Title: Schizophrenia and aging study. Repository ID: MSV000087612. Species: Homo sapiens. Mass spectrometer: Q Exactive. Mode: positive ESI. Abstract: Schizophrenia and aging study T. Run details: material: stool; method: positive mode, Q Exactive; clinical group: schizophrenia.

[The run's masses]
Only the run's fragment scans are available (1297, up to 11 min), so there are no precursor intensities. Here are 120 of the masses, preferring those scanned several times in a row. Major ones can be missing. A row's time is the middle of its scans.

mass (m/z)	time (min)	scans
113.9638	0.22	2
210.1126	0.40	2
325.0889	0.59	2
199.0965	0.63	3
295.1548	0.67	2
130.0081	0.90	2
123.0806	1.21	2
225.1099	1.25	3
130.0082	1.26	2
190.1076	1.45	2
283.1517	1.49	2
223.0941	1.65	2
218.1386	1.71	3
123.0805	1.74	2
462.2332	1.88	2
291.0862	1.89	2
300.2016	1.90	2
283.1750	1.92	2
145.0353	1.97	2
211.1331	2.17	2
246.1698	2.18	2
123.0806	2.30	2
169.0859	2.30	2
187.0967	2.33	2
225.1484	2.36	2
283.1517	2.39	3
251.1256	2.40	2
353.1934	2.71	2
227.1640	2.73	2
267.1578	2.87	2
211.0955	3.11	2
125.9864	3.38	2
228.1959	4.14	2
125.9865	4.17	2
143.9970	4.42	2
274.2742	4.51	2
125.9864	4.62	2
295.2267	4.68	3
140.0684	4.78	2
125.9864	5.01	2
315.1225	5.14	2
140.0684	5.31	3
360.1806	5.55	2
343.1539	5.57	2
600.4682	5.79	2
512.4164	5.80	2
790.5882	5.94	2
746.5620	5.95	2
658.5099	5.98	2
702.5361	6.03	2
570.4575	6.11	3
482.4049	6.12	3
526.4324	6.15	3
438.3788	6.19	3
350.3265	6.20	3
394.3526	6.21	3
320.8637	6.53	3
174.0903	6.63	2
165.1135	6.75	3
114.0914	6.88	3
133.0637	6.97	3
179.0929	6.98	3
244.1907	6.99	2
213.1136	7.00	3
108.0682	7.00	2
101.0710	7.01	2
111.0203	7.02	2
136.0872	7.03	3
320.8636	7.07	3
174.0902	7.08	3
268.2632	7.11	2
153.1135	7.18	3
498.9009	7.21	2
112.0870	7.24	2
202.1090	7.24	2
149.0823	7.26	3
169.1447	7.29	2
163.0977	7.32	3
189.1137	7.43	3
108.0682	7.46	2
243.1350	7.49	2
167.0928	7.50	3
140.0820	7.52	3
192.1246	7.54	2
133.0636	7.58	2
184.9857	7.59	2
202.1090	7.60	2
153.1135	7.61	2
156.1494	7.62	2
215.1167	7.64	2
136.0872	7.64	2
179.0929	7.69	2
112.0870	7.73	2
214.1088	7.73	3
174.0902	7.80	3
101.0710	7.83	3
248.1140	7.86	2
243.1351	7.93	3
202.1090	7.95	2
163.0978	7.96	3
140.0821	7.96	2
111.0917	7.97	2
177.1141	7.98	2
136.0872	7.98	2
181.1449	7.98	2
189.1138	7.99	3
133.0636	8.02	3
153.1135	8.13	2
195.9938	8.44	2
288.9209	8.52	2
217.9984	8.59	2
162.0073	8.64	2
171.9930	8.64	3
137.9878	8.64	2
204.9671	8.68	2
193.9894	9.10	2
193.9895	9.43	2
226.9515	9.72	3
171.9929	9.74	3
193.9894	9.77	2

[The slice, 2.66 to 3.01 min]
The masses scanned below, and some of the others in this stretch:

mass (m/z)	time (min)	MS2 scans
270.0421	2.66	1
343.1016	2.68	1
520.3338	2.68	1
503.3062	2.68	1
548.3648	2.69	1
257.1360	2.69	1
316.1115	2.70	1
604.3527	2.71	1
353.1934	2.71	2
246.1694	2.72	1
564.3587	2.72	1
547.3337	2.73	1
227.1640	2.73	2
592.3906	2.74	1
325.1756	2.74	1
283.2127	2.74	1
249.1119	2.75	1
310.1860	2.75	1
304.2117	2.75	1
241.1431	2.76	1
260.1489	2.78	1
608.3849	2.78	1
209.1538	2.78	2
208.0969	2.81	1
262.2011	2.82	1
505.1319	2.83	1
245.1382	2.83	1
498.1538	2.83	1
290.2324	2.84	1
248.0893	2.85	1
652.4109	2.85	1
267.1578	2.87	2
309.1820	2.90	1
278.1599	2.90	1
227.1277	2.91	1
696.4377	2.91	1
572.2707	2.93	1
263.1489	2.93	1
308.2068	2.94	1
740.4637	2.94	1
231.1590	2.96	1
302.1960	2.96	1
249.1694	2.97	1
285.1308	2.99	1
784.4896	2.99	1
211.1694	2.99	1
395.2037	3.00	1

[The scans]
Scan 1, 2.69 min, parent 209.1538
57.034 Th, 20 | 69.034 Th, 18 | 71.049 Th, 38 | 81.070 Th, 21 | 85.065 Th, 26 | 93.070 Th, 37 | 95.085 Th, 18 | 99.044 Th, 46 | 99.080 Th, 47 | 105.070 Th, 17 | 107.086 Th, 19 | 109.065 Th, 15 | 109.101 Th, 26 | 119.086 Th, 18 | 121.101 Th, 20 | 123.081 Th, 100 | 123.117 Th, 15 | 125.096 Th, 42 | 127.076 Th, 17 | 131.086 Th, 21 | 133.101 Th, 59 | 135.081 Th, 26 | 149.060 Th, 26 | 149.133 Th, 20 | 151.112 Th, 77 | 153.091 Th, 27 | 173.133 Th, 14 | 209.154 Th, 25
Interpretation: Ion formula C13H21O2+; adduct and structure open.
Assigned peaks: 57.034 = C3H5O+; 69.034 = C4H5O+; 71.049 = C4H7O+; 81.070 = C6H9+; 85.065 = C5H9O+; 93.070 = C7H9+; 95.085 = C7H11+; 99.044 = C5H7O2+; 99.080 = C6H11O+; 105.070 = C8H9+; 107.086 = C8H11+; 109.065 = C7H9O+; 109.101 = C8H13+; 119.086 = C9H11+; 121.101 = C9H13+; 123.081 = C8H11O+; 123.117 = C9H15+; 125.096 = C8H13O+; 127.076 = C7H11O2+; 131.086 = C10H11+; 133.101 = C10H13+; 135.081 = C9H11O+; 149.133 = C11H17+; 151.112 = C10H15O+; 153.091 = C9H13O2+; 173.133 = C13H17+; 209.154 = C13H21O2+ precursor

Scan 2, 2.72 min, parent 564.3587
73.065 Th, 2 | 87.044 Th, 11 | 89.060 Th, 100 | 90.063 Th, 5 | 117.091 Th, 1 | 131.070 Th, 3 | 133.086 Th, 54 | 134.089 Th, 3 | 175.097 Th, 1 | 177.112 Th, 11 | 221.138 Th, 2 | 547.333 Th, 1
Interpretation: C24H50O13, seen as [M+NH4]+. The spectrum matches dodecaethylene glycol, OCCOCCOCCOCCOCCOCCOCCOCCOCCOCCOCCOCCO (MSI level 2). (Organooxygen compounds).
Assigned peaks: 73.065 = C4H9O+; 87.044 = C4H7O2+; 89.060 = C4H9O2+; 117.091 = C6H13O2+; 131.070 = C6H11O3+; 133.086 = C6H13O3+; 175.097 = C8H15O4+; 177.112 = C8H17O4+; 221.138 = C10H21O5+; 547.333 = C24H51O13+

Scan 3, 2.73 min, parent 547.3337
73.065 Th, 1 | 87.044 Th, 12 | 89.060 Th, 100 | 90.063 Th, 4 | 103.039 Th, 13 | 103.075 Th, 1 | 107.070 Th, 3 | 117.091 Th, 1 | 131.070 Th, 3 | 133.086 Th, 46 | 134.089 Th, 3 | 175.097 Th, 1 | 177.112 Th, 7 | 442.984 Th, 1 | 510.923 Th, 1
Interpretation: Comes out with scan 2, and the two masses fit one molecule, C24H50O13, as [M+NH4]+ there and [M+H]+ here. [M+H]+ of C24H50O13, probably dodecaethylene glycol, OCCOCCOCCOCCOCCOCCOCCOCCOCCOCCOCCOCCO. Class: Organooxygen compounds.
Assigned peaks: 87.044 = C4H7O2+; 89.060 = C4H9O2+; 103.039 = C4H7O3+; 133.086 = C6H13O3+; 177.112 = C8H17O4+
Candidates for C24H50O13 [M+H]+, with the chance of each: dodecaethylene glycol, OCCOCCOCCOCCOCCOCCOCCOCCOCCOCCOCCOCCO: 0.83; none of these: 0.17

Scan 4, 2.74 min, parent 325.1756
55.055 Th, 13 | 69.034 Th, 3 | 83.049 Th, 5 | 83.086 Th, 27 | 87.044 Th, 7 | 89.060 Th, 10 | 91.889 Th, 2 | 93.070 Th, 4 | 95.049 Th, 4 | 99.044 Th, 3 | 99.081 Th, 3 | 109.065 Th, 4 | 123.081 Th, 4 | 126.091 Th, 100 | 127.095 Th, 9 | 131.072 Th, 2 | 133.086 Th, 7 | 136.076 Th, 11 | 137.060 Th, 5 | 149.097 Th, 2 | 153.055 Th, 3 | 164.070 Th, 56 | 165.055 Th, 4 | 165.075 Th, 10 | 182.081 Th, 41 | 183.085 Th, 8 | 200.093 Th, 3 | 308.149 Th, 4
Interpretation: Ion formula probably C16H25N2O5+.
Assigned peaks: 55.055 = C4H7+; 83.049 = C5H7O+; 83.086 = C6H11+; 87.044 = C4H7O2+; 89.060 = C4H9O2+; 95.049 = C6H7O+; 123.081 = C8H11O+; 126.091 = C7H12NO+; 133.086 = C6H13O3+; 136.076 = C8H10NO+; 137.060 = C8H9O2+; 164.070 = C9H10NO2+; 182.081 = C9H12NO3+

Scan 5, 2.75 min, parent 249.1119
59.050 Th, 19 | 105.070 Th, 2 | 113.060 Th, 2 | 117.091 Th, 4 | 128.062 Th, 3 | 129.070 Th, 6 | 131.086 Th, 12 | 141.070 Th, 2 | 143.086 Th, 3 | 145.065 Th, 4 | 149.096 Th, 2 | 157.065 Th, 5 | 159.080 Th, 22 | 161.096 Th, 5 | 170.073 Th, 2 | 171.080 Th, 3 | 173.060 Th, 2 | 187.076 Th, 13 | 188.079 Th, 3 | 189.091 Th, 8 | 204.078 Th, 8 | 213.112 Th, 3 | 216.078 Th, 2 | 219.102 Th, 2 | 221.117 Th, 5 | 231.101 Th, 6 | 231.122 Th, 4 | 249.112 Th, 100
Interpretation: Ion formula C14H17O4+; adduct and structure open.
Assigned peaks: 59.050 = C3H7O+; 105.070 = C8H9+; 113.060 = C6H9O2+; 117.091 = C6H13O2+; 128.062 = C10H8+•; 129.070 = C10H9+; 131.086 = C10H11+; 141.070 = C11H9+; 143.086 = C11H11+; 145.065 = C10H9O+; 149.096 = C10H13O+; 157.065 = C11H9O+; 159.080 = C11H11O+; 161.096 = C11H13O+; 170.073 = C12H10O+•; 171.080 = C12H11O+; 173.060 = C11H9O2+; 187.076 = C12H11O2+; 189.091 = C12H13O2+; 204.078 = C12H12O3+•; 219.102 = C13H15O3+; 221.117 = C13H17O3+; 231.101 = C14H15O3+; 249.112 = C14H17O4+ precursor

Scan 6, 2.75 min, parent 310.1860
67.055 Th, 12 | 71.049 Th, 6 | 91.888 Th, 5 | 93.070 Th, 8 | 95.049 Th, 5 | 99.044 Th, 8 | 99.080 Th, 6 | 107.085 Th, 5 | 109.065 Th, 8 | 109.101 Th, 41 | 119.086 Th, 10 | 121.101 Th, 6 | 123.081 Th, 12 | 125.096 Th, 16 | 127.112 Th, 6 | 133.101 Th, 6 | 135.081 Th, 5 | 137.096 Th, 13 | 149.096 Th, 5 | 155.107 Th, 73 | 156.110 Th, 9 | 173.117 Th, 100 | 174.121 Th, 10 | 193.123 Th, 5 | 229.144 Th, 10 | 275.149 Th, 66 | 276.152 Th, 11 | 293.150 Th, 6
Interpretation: A weak lead: MG 10:1;O3, C13H24O7, [M+NH4]+.
Assigned peaks: 67.055 = C5H7+; 71.049 = C4H7O+; 93.070 = C7H9+; 95.049 = C6H7O+; 99.044 = C5H7O2+; 99.080 = C6H11O+; 107.085 = C8H11+; 109.065 = C7H9O+; 109.101 = C8H13+; 119.086 = C9H11+; 121.101 = C9H13+; 123.081 = C8H11O+; 125.096 = C8H13O+; 127.112 = C8H15O+; 133.101 = C10H13+; 135.081 = C9H11O+; 137.096 = C9H13O+; 149.096 = C10H13O+; 155.107 = C9H15O2+; 173.117 = C9H17O3+; 193.123 = C12H17O2+; 229.144 = C12H21O4+; 275.149 = C13H23O6+

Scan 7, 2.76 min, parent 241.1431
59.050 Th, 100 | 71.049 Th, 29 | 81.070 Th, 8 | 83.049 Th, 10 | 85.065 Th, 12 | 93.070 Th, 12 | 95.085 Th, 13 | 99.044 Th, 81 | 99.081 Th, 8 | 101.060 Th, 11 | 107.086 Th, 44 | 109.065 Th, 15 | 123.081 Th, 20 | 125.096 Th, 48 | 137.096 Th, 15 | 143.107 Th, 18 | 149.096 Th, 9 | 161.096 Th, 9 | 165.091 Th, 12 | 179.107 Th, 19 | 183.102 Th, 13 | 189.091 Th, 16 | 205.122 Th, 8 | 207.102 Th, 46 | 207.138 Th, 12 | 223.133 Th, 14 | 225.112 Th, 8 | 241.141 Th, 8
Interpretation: Ion formula C13H21O4+; adduct and structure open.
Assigned peaks: 59.050 = C3H7O+; 71.049 = C4H7O+; 81.070 = C6H9+; 83.049 = C5H7O+; 85.065 = C5H9O+; 93.070 = C7H9+; 95.085 = C7H11+; 99.044 = C5H7O2+; 99.081 = C6H11O+; 101.060 = C5H9O2+; 107.086 = C8H11+; 109.065 = C7H9O+; 123.081 = C8H11O+; 125.096 = C8H13O+; 137.096 = C9H13O+; 143.107 = C8H15O2+; 149.096 = C10H13O+; 161.096 = C11H13O+; 165.091 = C10H13O2+; 179.107 = C11H15O2+; 183.102 = C10H15O3+; 189.091 = C12H13O2+; 205.122 = C13H17O2+; 207.102 = C12H15O3+; 223.133 = C13H19O3+; 225.112 = C12H17O4+; 241.141 = C13H21O4+ precursor

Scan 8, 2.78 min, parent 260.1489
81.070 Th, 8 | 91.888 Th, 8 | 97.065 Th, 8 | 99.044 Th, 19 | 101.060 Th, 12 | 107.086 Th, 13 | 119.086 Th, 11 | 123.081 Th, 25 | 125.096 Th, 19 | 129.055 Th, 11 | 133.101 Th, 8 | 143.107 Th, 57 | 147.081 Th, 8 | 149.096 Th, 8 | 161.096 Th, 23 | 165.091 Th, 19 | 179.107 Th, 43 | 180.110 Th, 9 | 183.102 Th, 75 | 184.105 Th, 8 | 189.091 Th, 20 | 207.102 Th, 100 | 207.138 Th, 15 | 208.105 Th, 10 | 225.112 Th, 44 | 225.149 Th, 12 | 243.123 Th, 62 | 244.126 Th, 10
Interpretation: C12H22NO5+; most likely C12H18O5 as [M+NH4]+. No structure assigned.
Assigned peaks: 81.070 = C6H9+; 97.065 = C6H9O+; 99.044 = C5H7O2+; 101.060 = C5H9O2+; 107.086 = C8H11+; 119.086 = C9H11+; 123.081 = C8H11O+; 125.096 = C8H13O+; 129.055 = C6H9O3+; 133.101 = C10H13+; 143.107 = C8H15O2+; 147.081 = C10H11O+; 149.096 = C10H13O+; 161.096 = C11H13O+; 165.091 = C10H13O2+; 179.107 = C11H15O2+; 183.102 = C10H15O3+; 189.091 = C12H13O2+; 207.102 = C12H15O3+; 225.112 = C12H17O4+; 243.123 = C12H19O5+

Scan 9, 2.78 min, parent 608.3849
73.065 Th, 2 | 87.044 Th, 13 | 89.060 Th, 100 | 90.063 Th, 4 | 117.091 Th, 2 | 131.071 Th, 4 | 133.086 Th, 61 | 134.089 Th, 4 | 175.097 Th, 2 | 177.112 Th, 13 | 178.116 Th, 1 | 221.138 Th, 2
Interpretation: Level 3: C26H54O14 | [M+NH4]+ | HO-PEG13-OH or isomer | OCCOCCOCCOCCOCCOCCOCCOCCOCCOCCOCCOCCOCCO.
Assigned peaks: 73.065 = C4H9O+; 87.044 = C4H7O2+; 89.060 = C4H9O2+; 117.091 = C6H13O2+; 133.086 = C6H13O3+; 177.112 = C8H17O4+; 221.138 = C10H21O5+

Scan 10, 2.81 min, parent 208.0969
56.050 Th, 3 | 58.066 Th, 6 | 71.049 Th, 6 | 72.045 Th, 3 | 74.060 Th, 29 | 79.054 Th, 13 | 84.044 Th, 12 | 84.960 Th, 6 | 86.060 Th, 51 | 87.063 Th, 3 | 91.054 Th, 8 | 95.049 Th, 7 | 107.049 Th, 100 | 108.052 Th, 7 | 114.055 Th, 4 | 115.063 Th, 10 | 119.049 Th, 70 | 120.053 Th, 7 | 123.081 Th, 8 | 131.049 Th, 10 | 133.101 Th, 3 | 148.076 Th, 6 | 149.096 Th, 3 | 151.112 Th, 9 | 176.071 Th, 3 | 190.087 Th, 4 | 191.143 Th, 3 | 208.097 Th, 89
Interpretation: Ion formula C11H14NO3+; adduct and structure open.
Assigned peaks: 58.066 = C3H8N+; 71.049 = C4H7O+; 74.060 = C3H8NO+; 79.054 = C6H7+; 84.044 = C4H6NO+; 86.060 = C4H8NO+; 91.054 = C7H7+; 95.049 = C6H7O+; 107.049 = C7H7O+; 114.055 = C5H8NO2+; 119.049 = C8H7O+; 123.081 = C8H11O+; 131.049 = C9H7O+; 148.076 = C9H10NO+; 208.097 = C11H14NO3+ precursor

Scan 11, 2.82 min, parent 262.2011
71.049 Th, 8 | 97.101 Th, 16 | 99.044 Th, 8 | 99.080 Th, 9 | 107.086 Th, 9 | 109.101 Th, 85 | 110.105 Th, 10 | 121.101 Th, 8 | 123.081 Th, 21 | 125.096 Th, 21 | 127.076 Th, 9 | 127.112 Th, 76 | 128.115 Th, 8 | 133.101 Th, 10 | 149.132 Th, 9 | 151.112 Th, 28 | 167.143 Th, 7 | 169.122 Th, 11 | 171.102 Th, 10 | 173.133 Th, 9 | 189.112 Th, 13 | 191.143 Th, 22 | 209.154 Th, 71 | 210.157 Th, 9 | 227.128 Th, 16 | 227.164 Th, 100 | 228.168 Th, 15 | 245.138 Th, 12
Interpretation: C13H28NO4+; most likely C13H24O4 as [M+NH4]+. No structure assigned.
Assigned peaks: 71.049 = C4H7O+; 97.101 = C7H13+; 99.044 = C5H7O2+; 99.080 = C6H11O+; 107.086 = C8H11+; 109.101 = C8H13+; 121.101 = C9H13+; 123.081 = C8H11O+; 125.096 = C8H13O+; 127.076 = C7H11O2+; 127.112 = C8H15O+; 133.101 = C10H13+; 149.132 = C11H17+; 151.112 = C10H15O+; 167.143 = C11H19O+; 169.122 = C10H17O2+; 173.133 = C13H17+; 189.112 = C9H17O4+; 191.143 = C13H19O+; 209.154 = C13H21O2+; 227.164 = C13H23O3+
Candidates for C13H24O4 [M+NH4]+, with the chance of each: CC(=O)CCC(O)C1(C)CCC(C(C)(C)O)O1: 0.11; none of these: 0.89

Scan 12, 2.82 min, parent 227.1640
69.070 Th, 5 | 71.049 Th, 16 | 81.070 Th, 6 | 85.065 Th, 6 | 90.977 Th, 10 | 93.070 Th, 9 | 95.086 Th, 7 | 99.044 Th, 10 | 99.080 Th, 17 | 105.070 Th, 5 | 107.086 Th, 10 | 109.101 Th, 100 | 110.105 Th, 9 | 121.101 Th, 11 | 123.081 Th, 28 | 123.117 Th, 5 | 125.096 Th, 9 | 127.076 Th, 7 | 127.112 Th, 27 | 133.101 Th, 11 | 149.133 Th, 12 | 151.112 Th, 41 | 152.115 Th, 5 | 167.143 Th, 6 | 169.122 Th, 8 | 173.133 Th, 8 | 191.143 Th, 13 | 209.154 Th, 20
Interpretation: Comes out with scan 11, and the two masses fit one molecule, C13H24O4, as [M+NH4]+ there and [M+H-H2O]+ here. That would make the ion C13H23O3+.
Assigned peaks: 69.070 = C5H9+; 71.049 = C4H7O+; 81.070 = C6H9+; 85.065 = C5H9O+; 93.070 = C7H9+; 95.086 = C7H11+; 99.044 = C5H7O2+; 99.080 = C6H11O+; 105.070 = C8H9+; 107.086 = C8H11+; 109.101 = C8H13+; 121.101 = C9H13+; 123.081 = C8H11O+; 123.117 = C9H15+; 125.096 = C8H13O+; 127.076 = C7H11O2+; 127.112 = C8H15O+; 133.101 = C10H13+; 149.133 = C11H17+; 151.112 = C10H15O+; 167.143 = C11H19O+; 169.122 = C10H17O2+; 173.133 = C13H17+; 191.143 = C13H19O+; 209.154 = C13H21O2+

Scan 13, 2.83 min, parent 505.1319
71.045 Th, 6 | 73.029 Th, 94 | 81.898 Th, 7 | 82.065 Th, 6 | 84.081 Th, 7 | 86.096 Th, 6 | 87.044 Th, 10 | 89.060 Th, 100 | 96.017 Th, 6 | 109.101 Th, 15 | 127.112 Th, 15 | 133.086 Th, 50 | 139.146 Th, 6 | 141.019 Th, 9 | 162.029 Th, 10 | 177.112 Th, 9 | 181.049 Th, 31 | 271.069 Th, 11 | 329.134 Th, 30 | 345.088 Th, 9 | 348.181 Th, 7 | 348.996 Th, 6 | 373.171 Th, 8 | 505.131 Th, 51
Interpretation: C22H26NaO12+; most likely C22H26O12 as [M+Na]+. No structure assigned. Class: Tannins.
Assigned peaks: 73.029 = C3H5O2+; 87.044 = C4H7O2+; 89.060 = C4H9O2+; 109.101 = C8H13+; 127.112 = C8H15O+; 133.086 = C6H13O3+; 141.019 = C6H5O4+; 162.029 = C7H7NaO3+•; 177.112 = C8H17O4+; 181.049 = C9H9O4+; 505.131 = C22H26NaO12+ precursor
Candidates for C22H26O12 [M+Na]+, with the chance of each: 4-Hydroxy-2-methoxyphenol 1-O-(6-O-syringoyl)glucoside, COc1cc(O)ccc1OC1OC(COC(=O)c2cc(OC)c(O)c(OC)c2)C(O)C(O)C1O: 0.08; COc1cc(OC2OC(COC(=O)c3cc(OC)c(O)c(OC)c3)C(O)C(O)C2O)ccc1O: 0.07; none of these: 0.85

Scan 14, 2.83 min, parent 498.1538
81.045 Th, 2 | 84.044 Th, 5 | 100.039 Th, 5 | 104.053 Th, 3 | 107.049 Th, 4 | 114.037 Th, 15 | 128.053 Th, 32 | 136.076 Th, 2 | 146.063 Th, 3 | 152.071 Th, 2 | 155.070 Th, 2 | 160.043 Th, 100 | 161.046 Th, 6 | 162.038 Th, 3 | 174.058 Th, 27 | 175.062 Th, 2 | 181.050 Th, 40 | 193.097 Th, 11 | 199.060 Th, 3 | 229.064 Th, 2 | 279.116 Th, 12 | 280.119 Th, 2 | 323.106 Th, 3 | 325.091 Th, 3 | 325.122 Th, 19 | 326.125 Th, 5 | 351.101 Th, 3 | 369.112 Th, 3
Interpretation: Ion formula probably C21H28N3O9S+.
Assigned peaks: 84.044 = C4H6NO+; 100.039 = C4H6NO2+; 114.037 = C5H8NS+; 128.053 = C6H10NS+; 160.043 = C6H10NO2S+; 174.058 = C7H12NO2S+; 181.050 = C9H9O4+; 193.097 = C10H13N2O2+; 279.116 = C14H19N2O2S+; 325.122 = C15H21N2O4S+

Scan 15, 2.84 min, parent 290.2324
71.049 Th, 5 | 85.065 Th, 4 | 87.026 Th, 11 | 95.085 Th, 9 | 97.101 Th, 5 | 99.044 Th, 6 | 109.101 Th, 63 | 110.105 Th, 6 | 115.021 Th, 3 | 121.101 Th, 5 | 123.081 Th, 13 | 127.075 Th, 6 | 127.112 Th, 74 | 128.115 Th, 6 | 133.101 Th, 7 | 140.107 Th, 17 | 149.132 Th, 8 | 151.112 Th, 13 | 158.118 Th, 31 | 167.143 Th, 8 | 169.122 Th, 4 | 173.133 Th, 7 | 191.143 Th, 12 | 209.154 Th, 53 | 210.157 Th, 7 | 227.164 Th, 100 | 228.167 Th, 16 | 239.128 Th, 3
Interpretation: Ion formula C15H32NO4+; adduct and structure open.
Assigned peaks: 71.049 = C4H7O+; 85.065 = C5H9O+; 95.085 = C7H11+; 97.101 = C7H13+; 99.044 = C5H7O2+; 109.101 = C8H13+; 121.101 = C9H13+; 123.081 = C8H11O+; 127.075 = C7H11O2+; 127.112 = C8H15O+; 133.101 = C10H13+; 149.132 = C11H17+; 151.112 = C10H15O+; 158.118 = C8H16NO2+; 173.133 = C13H17+; 191.143 = C13H19O+; 209.154 = C13H21O2+; 227.164 = C13H23O3+

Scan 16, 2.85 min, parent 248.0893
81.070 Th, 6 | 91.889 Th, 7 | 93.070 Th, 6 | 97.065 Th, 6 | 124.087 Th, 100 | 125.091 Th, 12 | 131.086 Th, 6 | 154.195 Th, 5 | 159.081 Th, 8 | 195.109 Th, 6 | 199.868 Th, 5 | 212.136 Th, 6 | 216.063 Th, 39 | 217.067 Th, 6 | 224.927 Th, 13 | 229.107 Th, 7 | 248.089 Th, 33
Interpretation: Ion formula probably C11H15NNaO4+. Another ion of the same compound would help confirm this.

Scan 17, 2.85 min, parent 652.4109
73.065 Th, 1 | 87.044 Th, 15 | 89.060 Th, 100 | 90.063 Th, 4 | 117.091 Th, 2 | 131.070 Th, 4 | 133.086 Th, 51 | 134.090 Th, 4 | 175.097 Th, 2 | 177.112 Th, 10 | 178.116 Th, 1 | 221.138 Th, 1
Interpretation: C28H58O15, [M+NH4]+: HO-PEG14-OH or an isomer (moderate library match). OCCOCCOCCOCCOCCOCCOCCOCCOCCOCCOCCOCCOCCOCCO.
Assigned peaks: 73.065 = C4H9O+; 87.044 = C4H7O2+; 89.060 = C4H9O2+; 117.091 = C6H13O2+; 131.070 = C6H11O3+; 133.086 = C6H13O3+; 175.097 = C8H15O4+; 177.112 = C8H17O4+; 221.138 = C10H21O5+

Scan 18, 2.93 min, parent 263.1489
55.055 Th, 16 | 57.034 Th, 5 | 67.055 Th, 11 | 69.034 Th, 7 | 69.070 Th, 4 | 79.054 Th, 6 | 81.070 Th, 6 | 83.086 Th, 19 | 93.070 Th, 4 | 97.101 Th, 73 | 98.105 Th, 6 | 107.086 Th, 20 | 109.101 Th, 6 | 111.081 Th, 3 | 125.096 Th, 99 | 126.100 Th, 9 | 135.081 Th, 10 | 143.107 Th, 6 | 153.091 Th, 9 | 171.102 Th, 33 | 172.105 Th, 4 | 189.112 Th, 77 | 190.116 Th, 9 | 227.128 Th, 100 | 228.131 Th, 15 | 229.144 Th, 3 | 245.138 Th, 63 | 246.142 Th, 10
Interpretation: C12H22O6, [M+H]+: MG 9:1;O2 or an isomer (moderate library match). (monoacylglycerol).
Assigned peaks: 55.055 = C4H7+; 57.034 = C3H5O+; 67.055 = C5H7+; 69.034 = C4H5O+; 69.070 = C5H9+; 79.054 = C6H7+; 81.070 = C6H9+; 83.086 = C6H11+; 93.070 = C7H9+; 97.101 = C7H13+; 107.086 = C8H11+; 109.101 = C8H13+; 111.081 = C7H11O+; 125.096 = C8H13O+; 135.081 = C9H11O+; 143.107 = C8H15O2+; 153.091 = C9H13O2+; 171.102 = C9H15O3+; 189.112 = C9H17O4+; 227.128 = C12H19O4+; 245.138 = C12H21O5+

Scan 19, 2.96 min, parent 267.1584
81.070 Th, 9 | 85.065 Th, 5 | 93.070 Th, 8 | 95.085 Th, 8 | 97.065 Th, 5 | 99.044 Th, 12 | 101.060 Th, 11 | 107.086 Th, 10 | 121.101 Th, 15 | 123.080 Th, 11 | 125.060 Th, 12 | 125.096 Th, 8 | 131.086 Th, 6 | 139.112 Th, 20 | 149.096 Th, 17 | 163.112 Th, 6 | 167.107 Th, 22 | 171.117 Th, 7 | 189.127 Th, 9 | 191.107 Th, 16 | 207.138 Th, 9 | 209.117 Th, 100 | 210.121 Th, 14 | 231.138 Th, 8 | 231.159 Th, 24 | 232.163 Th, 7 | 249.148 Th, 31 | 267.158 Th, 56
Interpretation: Ion formula C15H23O4+; adduct and structure open.
Assigned peaks: 81.070 = C6H9+; 85.065 = C5H9O+; 93.070 = C7H9+; 95.085 = C7H11+; 97.065 = C6H9O+; 99.044 = C5H7O2+; 101.060 = C5H9O2+; 107.086 = C8H11+; 121.101 = C9H13+; 123.080 = C8H11O+; 125.060 = C7H9O2+; 125.096 = C8H13O+; 131.086 = C10H11+; 139.112 = C9H15O+; 149.096 = C10H13O+; 163.112 = C11H15O+; 167.107 = C10H15O2+; 171.117 = C13H15+; 189.127 = C13H17O+; 191.107 = C12H15O2+; 207.138 = C13H19O2+; 209.117 = C12H17O3+; 231.138 = C15H19O2+; 249.148 = C15H21O3+; 267.158 = C15H23O4+ precursor

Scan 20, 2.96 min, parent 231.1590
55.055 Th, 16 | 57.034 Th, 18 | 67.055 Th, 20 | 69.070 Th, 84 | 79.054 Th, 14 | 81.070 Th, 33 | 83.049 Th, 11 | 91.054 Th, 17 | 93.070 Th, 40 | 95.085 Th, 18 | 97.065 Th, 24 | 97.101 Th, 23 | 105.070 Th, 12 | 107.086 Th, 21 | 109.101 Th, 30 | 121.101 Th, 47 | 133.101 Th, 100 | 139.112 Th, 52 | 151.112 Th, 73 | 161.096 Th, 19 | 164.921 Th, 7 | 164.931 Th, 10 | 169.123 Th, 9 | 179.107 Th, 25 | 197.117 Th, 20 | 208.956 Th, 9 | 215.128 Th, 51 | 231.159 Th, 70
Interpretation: Ion formula C12H23O4+; adduct and structure open.
Assigned peaks: 55.055 = C4H7+; 57.034 = C3H5O+; 67.055 = C5H7+; 69.070 = C5H9+; 79.054 = C6H7+; 81.070 = C6H9+; 83.049 = C5H7O+; 91.054 = C7H7+; 93.070 = C7H9+; 95.085 = C7H11+; 97.065 = C6H9O+; 97.101 = C7H13+; 105.070 = C8H9+; 107.086 = C8H11+; 109.101 = C8H13+; 121.101 = C9H13+; 133.101 = C10H13+; 139.112 = C9H15O+; 151.112 = C10H15O+; 161.096 = C11H13O+; 169.123 = C10H17O2+; 179.107 = C11H15O2+; 197.117 = C11H17O3+; 215.128 = C11H19O4+; 231.159 = C12H23O4+ precursor

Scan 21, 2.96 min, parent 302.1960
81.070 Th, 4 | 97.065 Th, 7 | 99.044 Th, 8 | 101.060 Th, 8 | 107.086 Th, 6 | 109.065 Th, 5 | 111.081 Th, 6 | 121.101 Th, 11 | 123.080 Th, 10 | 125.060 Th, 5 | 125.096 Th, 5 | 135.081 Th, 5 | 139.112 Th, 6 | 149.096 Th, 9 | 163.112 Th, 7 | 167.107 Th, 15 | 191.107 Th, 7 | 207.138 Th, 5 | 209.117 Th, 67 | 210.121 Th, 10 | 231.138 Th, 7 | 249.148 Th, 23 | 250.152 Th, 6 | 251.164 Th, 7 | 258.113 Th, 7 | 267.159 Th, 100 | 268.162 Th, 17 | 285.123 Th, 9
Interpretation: C15H28NO5+; most likely C15H24O5 as [M+NH4]+. No structure assigned.
Assigned peaks: 81.070 = C6H9+; 97.065 = C6H9O+; 99.044 = C5H7O2+; 101.060 = C5H9O2+; 107.086 = C8H11+; 109.065 = C7H9O+; 111.081 = C7H11O+; 121.101 = C9H13+; 123.080 = C8H11O+; 125.060 = C7H9O2+; 125.096 = C8H13O+; 135.081 = C9H11O+; 139.112 = C9H15O+; 149.096 = C10H13O+; 163.112 = C11H15O+; 167.107 = C10H15O2+; 191.107 = C12H15O2+; 207.138 = C13H19O2+; 209.117 = C12H17O3+; 231.138 = C15H19O2+; 249.148 = C15H21O3+; 267.159 = C15H23O4+

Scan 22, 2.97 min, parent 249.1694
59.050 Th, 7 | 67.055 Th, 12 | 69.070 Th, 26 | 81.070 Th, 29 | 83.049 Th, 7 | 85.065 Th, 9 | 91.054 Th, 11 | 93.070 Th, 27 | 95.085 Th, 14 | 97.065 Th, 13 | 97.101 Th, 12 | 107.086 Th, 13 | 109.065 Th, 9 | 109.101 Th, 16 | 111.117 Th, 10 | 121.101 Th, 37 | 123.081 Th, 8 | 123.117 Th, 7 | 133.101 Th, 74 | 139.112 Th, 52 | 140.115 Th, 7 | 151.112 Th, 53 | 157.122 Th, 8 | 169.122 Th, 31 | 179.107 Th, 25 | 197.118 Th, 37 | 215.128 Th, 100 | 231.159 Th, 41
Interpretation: C12H25O5+; most likely C12H24O5 as [M+H]+. No structure assigned.
Assigned peaks: 59.050 = C3H7O+; 67.055 = C5H7+; 69.070 = C5H9+; 81.070 = C6H9+; 83.049 = C5H7O+; 85.065 = C5H9O+; 91.054 = C7H7+; 93.070 = C7H9+; 95.085 = C7H11+; 97.065 = C6H9O+; 97.101 = C7H13+; 107.086 = C8H11+; 109.065 = C7H9O+; 109.101 = C8H13+; 111.117 = C8H15+; 121.101 = C9H13+; 123.081 = C8H11O+; 123.117 = C9H15+; 133.101 = C10H13+; 139.112 = C9H15O+; 151.112 = C10H15O+; 157.122 = C9H17O2+; 169.122 = C10H17O2+; 179.107 = C11H15O2+; 197.118 = C11H17O3+; 215.128 = C11H19O4+; 231.159 = C12H23O4+

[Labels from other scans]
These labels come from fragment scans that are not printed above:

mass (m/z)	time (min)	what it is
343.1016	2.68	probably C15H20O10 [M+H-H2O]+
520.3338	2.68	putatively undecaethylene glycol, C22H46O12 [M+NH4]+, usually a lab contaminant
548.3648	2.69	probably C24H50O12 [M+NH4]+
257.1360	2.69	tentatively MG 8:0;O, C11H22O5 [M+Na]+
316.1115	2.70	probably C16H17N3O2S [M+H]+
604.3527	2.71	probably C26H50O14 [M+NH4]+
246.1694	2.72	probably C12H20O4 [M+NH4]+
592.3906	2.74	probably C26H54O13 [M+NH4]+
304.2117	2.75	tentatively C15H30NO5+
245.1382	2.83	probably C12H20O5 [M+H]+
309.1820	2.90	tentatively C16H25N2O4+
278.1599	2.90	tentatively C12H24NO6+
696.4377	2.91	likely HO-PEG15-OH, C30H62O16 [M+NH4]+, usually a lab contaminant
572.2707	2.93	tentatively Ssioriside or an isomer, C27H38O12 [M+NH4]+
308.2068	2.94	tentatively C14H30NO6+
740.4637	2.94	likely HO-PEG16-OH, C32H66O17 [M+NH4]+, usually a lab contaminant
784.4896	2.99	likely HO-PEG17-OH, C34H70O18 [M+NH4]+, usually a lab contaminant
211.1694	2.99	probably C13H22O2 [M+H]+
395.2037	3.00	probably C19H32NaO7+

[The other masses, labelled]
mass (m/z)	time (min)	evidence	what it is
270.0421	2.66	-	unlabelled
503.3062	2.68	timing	probably [M+H]+ of the molecule that gives 520.3338 (putatively undecaethylene glycol), usually a lab contaminant
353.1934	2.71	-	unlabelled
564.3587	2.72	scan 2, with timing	probably [M+NH4]+ of the molecule that gives 547.3337 (likely dodecaethylene glycol), usually a lab contaminant
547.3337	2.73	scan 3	likely dodecaethylene glycol, C24H50O13 [M+H]+, usually a lab contaminant
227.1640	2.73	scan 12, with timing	probably [M+H-H2O]+ of the molecule that gives 262.2011 (C13H24O4)
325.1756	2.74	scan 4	tentatively C16H25N2O5+
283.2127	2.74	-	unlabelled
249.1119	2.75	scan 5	C14H17O4+
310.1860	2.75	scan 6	tentatively MG 10:1;O3, C13H24O7 [M+NH4]+
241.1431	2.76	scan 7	C13H21O4+
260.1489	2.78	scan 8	probably C12H18O5 [M+NH4]+
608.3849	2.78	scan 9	tentatively HO-PEG13-OH or an isomer, C26H54O14 [M+NH4]+, usually a lab contaminant
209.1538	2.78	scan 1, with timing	probably [M+H-2H2O]+ of the molecule that gives 262.2011 (C13H24O4)
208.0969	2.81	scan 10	C11H14NO3+
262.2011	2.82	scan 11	probably C13H24O4 [M+NH4]+
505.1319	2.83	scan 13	probably C22H26O12 [M+Na]+
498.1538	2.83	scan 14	tentatively C21H28N3O9S+
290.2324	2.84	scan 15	C15H32NO4+
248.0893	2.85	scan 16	tentatively C11H15NNaO4+
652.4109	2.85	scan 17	tentatively HO-PEG14-OH or an isomer, C28H58O15 [M+NH4]+, usually a lab contaminant
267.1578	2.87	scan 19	C15H23O4+
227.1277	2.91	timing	probably [M+H-2H2O]+ of the molecule that gives 263.1489 (tentatively MG 9:1;O2 or an isomer)
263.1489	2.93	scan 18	tentatively MG 9:1;O2 or an isomer, C12H22O6 [M+H]+
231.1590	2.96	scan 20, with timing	probably [M+H-H2O]+ of the molecule that gives 249.1694 (C12H24O5)
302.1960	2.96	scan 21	probably C15H24O5 [M+NH4]+
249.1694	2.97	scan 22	probably C12H24O5 [M+H]+
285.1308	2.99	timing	probably [M+Na]+ of the molecule that gives 263.1489 (tentatively MG 9:1;O2 or an isomer)

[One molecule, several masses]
- At 2.68 min, 2 masses probably come from one molecule, putatively undecaethylene glycol (C22H46O12), usually a lab contaminant: 520.3338 [M+NH4]+ and 503.3062 [M+H]+.
- At 2.73 min, 2 masses probably come from one molecule, likely dodecaethylene glycol (C24H50O13), usually a lab contaminant: 547.3337 [M+H]+ and 564.3587 [M+NH4]+.
- At 2.82 min, 3 masses probably come from one molecule, C13H24O4: 262.2011 [M+NH4]+, 227.1640 [M+H-H2O]+ and 209.1538 [M+H-2H2O]+.
- At 2.93 min, 3 masses probably come from one molecule, tentatively MG 9:1;O2 or an isomer (C12H22O6): 263.1489 [M+H]+, 285.1308 [M+Na]+ and 227.1277 [M+H-2H2O]+.
- At 2.97 min, 2 masses probably come from one molecule, C12H24O5: 249.1694 [M+H]+ and 231.1590 [M+H-H2O]+.